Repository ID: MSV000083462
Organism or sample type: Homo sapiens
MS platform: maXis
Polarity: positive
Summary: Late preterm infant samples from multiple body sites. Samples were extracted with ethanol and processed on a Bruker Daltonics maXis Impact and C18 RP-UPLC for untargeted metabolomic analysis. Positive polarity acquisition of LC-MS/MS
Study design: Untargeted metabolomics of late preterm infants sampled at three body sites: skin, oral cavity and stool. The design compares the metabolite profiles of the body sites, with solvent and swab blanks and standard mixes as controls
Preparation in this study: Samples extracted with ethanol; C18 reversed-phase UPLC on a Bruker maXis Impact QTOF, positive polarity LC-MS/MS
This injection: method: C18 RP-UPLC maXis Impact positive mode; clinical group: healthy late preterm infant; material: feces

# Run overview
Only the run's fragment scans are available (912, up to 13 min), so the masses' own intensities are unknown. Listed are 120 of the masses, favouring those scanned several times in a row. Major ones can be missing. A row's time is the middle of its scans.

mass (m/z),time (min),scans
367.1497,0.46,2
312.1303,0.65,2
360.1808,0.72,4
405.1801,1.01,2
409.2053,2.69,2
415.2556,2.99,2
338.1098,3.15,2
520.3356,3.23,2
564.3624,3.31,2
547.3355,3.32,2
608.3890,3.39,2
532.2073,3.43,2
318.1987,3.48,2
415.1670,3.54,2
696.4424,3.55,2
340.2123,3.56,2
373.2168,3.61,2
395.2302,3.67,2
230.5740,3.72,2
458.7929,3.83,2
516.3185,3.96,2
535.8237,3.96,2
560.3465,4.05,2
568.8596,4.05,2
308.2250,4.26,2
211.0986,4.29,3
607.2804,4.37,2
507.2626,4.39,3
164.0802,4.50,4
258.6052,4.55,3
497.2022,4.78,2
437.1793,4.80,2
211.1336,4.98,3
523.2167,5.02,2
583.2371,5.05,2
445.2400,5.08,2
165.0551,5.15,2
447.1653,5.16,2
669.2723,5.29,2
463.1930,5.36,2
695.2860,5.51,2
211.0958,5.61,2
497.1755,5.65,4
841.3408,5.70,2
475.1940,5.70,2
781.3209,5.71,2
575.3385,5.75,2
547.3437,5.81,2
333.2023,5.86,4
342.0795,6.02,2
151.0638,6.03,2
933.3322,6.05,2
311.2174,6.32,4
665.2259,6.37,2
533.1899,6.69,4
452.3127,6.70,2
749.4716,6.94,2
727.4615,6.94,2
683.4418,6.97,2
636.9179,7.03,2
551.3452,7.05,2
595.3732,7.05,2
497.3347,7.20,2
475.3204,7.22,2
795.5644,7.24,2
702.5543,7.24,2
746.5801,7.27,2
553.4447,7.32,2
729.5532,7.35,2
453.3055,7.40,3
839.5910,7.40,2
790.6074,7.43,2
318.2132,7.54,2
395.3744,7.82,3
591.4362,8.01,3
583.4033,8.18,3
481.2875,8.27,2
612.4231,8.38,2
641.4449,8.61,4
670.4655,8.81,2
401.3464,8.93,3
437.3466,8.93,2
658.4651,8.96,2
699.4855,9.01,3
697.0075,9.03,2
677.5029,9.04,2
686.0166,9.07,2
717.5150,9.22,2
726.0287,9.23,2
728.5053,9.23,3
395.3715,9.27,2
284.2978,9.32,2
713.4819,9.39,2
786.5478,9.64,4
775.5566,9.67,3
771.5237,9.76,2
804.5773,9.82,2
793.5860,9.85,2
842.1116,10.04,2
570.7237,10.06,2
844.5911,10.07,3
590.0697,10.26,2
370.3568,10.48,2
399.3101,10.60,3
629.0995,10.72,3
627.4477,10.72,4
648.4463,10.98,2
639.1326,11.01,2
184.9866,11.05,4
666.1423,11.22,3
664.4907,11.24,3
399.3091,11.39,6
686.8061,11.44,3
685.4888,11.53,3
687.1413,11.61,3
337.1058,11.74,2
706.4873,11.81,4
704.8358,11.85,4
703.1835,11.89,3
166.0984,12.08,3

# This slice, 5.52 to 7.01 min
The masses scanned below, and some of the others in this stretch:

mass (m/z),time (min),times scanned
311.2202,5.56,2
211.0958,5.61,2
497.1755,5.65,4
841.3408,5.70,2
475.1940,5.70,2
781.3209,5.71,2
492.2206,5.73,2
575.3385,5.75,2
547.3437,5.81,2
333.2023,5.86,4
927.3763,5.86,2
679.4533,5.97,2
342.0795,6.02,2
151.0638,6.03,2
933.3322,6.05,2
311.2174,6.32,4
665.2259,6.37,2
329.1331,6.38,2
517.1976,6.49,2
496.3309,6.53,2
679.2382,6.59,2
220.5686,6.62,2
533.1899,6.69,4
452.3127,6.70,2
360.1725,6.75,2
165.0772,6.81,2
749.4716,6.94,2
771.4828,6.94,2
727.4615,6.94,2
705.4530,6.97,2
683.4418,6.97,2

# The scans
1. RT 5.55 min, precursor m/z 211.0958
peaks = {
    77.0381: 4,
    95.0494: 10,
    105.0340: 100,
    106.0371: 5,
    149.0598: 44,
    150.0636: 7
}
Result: [M+H]+ of C11H14O4, probably 2-(2-Hydroxyethoxy)ethyl benzoate, O=C(OCCOCCO)c1ccccc1. (p = 0.75). Class: Benzene and substituted derivatives.
Chance of each structure for C11H14O4 [M+H]+:
2-(2-Hydroxyethoxy)ethyl benzoate, O=C(OCCOCCO)c1ccccc1 (0.75)
something else (0.25)
Annotated peaks:
77.0381 = C6H5+ phenyl
95.0494 = C6H7O+ (loss of C5H8O3)
105.0340 = C7H5O+ benzoyl
149.0598 = C9H9O2+ (*CCOC(=O)c1ccccc1)

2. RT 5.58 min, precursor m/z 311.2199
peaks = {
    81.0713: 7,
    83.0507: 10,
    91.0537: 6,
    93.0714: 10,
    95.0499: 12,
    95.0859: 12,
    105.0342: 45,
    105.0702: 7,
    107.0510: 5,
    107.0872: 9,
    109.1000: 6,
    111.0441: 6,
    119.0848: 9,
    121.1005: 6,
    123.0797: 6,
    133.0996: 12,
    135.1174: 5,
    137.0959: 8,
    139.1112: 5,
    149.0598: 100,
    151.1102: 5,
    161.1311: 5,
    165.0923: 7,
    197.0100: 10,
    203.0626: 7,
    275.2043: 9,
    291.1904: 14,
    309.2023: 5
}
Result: C18H31O4+; most likely C18H30O4 as [M+H]+. No structure assigned. (p = 0.73).
Annotated peaks:
81.0713 = C6H9+
83.0507 = C5H7O+
91.0537 = C7H7+
93.0714 = C7H9+
95.0499 = C6H7O+
95.0859 = C7H11+
105.0342 = C7H5O+
105.0702 = C8H9+
107.0510 = C7H7O+
107.0872 = C8H11+
111.0441 = C6H7O2+
119.0848 = C9H11+ (loss of C9H20O4)
121.1005 = C9H13+ (loss of C9H18O4)
123.0797 = C8H11O+ (loss of C10H20O3)
135.1174 = C10H15+ (loss of C8H16O4)
137.0959 = C9H13O+ (loss of C9H18O3)
139.1112 = C9H15O+ (loss of C9H16O3)
149.0598 = C9H9O2+
165.0923 = C10H13O2+ (loss of C8H18O2)
275.2043 = C18H27O2+ (loss of 2 H2O)

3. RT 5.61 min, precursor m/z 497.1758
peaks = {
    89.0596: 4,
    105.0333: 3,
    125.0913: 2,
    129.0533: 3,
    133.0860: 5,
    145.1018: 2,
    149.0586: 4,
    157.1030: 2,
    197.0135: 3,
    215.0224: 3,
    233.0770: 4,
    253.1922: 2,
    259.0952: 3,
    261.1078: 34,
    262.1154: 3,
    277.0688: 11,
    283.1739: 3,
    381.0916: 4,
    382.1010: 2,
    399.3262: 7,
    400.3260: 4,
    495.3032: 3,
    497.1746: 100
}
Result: Fragments with one fitting formula: 157.1030 C12H13+, 89.0596 C4H9O2+. No formula scored well. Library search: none.

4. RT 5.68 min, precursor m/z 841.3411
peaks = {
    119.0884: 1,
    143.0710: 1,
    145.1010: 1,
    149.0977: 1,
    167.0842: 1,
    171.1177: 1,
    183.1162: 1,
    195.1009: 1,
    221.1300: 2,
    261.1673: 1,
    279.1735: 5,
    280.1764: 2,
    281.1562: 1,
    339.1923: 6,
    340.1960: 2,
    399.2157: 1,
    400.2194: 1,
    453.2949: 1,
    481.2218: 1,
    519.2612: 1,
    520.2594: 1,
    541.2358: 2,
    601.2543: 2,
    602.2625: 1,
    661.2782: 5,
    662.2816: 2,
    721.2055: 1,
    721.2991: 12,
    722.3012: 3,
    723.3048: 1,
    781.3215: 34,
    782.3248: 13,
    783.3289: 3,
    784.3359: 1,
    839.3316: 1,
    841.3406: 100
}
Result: Mass differences fit C2H4O2 to 781.3215, C6H12O6 to 661.2782. No formula scored well. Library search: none.

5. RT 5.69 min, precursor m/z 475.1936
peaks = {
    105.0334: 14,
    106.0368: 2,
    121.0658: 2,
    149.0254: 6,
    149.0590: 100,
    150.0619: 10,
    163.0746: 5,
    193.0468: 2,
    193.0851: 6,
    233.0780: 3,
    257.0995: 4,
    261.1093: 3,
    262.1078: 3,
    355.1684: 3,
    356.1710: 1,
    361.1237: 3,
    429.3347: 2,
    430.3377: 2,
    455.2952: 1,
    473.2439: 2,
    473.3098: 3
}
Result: C25H31O9+; most likely C25H30O9 as [M+H]+. No structure assigned. (p = 0.80). Class: Benzene and substituted derivatives. Another ion of the same compound would help confirm this.
Annotated peaks:
105.0334 = C7H5O+
149.0254 = C8H5O3+
149.0590 = C9H9O2+
257.0995 = C19H13O+

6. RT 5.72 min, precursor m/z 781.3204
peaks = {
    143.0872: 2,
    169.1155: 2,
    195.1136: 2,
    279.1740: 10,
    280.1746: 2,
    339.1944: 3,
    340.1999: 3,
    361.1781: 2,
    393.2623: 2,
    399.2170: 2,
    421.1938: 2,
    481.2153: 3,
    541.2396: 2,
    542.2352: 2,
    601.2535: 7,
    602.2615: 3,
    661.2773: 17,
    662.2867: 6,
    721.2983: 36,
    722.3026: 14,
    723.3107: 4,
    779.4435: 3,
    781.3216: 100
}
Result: Ion formula probably C36H54NaO17+. This scan alone may not settle the call.

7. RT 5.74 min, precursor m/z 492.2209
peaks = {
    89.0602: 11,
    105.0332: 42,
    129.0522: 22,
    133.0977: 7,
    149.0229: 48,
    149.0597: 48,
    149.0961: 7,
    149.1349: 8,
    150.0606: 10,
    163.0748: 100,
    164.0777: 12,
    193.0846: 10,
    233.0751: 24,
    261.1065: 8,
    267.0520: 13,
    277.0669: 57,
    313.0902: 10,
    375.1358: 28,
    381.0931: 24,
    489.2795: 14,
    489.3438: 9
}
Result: Comes out with scan 5, and together they fit one molecule, C25H30O9, as [M+H]+ there and [M+NH4]+ here. That would make the ion C25H34NO9+.
Annotated peaks:
89.0602 = C4H9O2+
105.0332 = C7H5O+
149.0229 = C8H5O3+
149.0597 = C9H9O2+
149.0961 = C10H13O+
149.1349 = C11H17+
163.0748 = C10H11O2+
267.0520 = C12H11O7+

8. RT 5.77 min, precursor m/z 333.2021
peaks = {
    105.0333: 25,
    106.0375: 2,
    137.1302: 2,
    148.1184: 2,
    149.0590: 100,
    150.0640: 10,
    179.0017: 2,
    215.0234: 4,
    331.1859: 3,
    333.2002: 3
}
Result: Ion formula probably C18H30NaO4+. Another ion of the same compound would help confirm this. (p = 0.89)

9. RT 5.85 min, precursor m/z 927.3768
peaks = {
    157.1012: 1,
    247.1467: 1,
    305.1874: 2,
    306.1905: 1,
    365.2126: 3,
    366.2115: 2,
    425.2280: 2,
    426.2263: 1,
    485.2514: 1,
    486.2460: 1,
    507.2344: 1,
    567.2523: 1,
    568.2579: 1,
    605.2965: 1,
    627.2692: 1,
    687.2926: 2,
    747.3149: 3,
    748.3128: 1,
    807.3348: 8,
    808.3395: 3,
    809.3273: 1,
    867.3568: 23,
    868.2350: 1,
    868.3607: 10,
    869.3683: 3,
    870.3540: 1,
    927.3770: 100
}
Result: Mass differences fit C2H4O2 to 867.3568, C6H12O6 to 747.3149. No formula scored well. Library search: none.

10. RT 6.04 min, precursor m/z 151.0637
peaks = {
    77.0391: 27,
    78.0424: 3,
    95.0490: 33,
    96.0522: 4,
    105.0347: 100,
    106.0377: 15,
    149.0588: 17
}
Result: Ion formula probably C6H7N4O+. This scan alone may not settle the call. Much of the strong signal is not assigned to this ion.

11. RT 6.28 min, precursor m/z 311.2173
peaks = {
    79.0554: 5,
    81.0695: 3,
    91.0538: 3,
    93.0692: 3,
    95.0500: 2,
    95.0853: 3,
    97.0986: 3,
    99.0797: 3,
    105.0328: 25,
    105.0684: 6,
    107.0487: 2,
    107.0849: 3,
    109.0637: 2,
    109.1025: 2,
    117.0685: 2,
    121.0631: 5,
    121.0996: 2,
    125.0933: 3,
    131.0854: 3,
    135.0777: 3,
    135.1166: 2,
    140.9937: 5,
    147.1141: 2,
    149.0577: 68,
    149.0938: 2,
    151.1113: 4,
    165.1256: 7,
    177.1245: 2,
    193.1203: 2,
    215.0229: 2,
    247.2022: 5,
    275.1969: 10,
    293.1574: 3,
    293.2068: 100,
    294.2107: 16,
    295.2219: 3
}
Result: Mass differences fit H2O to 293.2068. Fragments with one fitting formula: 79.0554 C6H7+. No formula scored well. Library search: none.

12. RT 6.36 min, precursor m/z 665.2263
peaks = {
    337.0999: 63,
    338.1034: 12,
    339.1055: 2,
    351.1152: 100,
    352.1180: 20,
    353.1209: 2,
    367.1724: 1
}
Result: Ranked ion formulas (unconfirmed): C35H37O13+ 0.15. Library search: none.

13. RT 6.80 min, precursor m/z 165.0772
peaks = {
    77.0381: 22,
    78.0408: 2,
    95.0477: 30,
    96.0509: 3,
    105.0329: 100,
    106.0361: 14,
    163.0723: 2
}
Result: Ranked ion formulas (unconfirmed): C7H9N4O+ 0.77. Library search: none.

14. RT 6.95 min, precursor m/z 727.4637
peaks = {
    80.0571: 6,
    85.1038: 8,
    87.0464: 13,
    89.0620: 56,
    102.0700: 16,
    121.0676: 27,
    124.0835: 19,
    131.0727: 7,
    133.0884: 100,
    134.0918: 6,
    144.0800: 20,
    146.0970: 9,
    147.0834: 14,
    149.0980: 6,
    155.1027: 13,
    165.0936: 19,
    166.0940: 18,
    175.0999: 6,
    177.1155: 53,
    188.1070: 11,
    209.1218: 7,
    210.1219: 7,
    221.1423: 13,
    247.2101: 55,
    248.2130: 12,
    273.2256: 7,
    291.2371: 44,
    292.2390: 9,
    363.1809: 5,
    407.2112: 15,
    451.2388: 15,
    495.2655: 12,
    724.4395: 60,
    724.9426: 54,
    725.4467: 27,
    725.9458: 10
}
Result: Ion formula probably C37H68NaO12+. Another ion of the same compound would help confirm this.

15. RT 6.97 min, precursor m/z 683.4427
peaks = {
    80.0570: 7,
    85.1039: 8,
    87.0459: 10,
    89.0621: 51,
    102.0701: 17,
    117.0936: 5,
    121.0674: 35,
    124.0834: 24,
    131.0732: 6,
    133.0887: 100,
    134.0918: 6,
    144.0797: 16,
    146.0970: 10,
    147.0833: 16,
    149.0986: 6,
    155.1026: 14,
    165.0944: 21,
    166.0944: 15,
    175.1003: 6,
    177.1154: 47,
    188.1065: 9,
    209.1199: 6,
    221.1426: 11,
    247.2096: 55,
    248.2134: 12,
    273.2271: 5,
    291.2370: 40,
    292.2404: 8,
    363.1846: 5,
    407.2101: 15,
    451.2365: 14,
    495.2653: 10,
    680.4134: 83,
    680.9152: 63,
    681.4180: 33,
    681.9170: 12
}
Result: Ion formula probably C35H64NaO11+. This scan alone may not settle the call.

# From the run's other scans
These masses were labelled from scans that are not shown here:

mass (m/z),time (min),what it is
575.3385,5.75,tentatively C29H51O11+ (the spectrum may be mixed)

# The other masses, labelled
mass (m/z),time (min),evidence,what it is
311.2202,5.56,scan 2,probably C18H30O4 [M+H]+
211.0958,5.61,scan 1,"likely 2-(2-Hydroxyethoxy)ethyl benzoate, C11H14O4 [M+H]+, usually a lab contaminant"
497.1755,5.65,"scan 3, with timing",probably [M+Na]+ of the molecule that gives 475.1940 (C25H30O9)
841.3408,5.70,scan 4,not assigned
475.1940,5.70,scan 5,probably C25H30O9 [M+H]+
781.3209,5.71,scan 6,tentatively C36H54NaO17+
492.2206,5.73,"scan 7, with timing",probably [M+NH4]+ of the molecule that gives 475.1940 (C25H30O9)
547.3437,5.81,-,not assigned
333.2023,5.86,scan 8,tentatively C18H30NaO4+
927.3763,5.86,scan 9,not assigned
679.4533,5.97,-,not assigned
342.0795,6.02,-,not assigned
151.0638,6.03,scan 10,tentatively C6H7N4O+ (the spectrum may be mixed)
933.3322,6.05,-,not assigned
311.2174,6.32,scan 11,not assigned
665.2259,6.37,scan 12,not assigned
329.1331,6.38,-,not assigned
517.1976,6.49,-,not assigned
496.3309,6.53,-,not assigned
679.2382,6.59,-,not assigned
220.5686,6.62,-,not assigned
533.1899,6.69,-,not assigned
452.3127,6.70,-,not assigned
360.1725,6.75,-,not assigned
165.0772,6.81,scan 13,not assigned
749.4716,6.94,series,"likely an ethoxylated polymer, in a series with steps of C2H4O"
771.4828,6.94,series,"likely an ethoxylated polymer, in a series with steps of C2H4O"
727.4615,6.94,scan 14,"tentatively C37H68NaO12+, in a PEG-type series, so probably a contaminant"
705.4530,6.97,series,"likely an ethoxylated polymer, in a series with steps of C2H4O"
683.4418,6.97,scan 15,"tentatively C35H64NaO11+, in a PEG-type series, so probably a contaminant"

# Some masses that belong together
- At 5.70 min, 3 masses probably come from one molecule, C25H30O9: 475.1940 [M+H]+, 497.1755 [M+Na]+ and 492.2206 [M+NH4]+.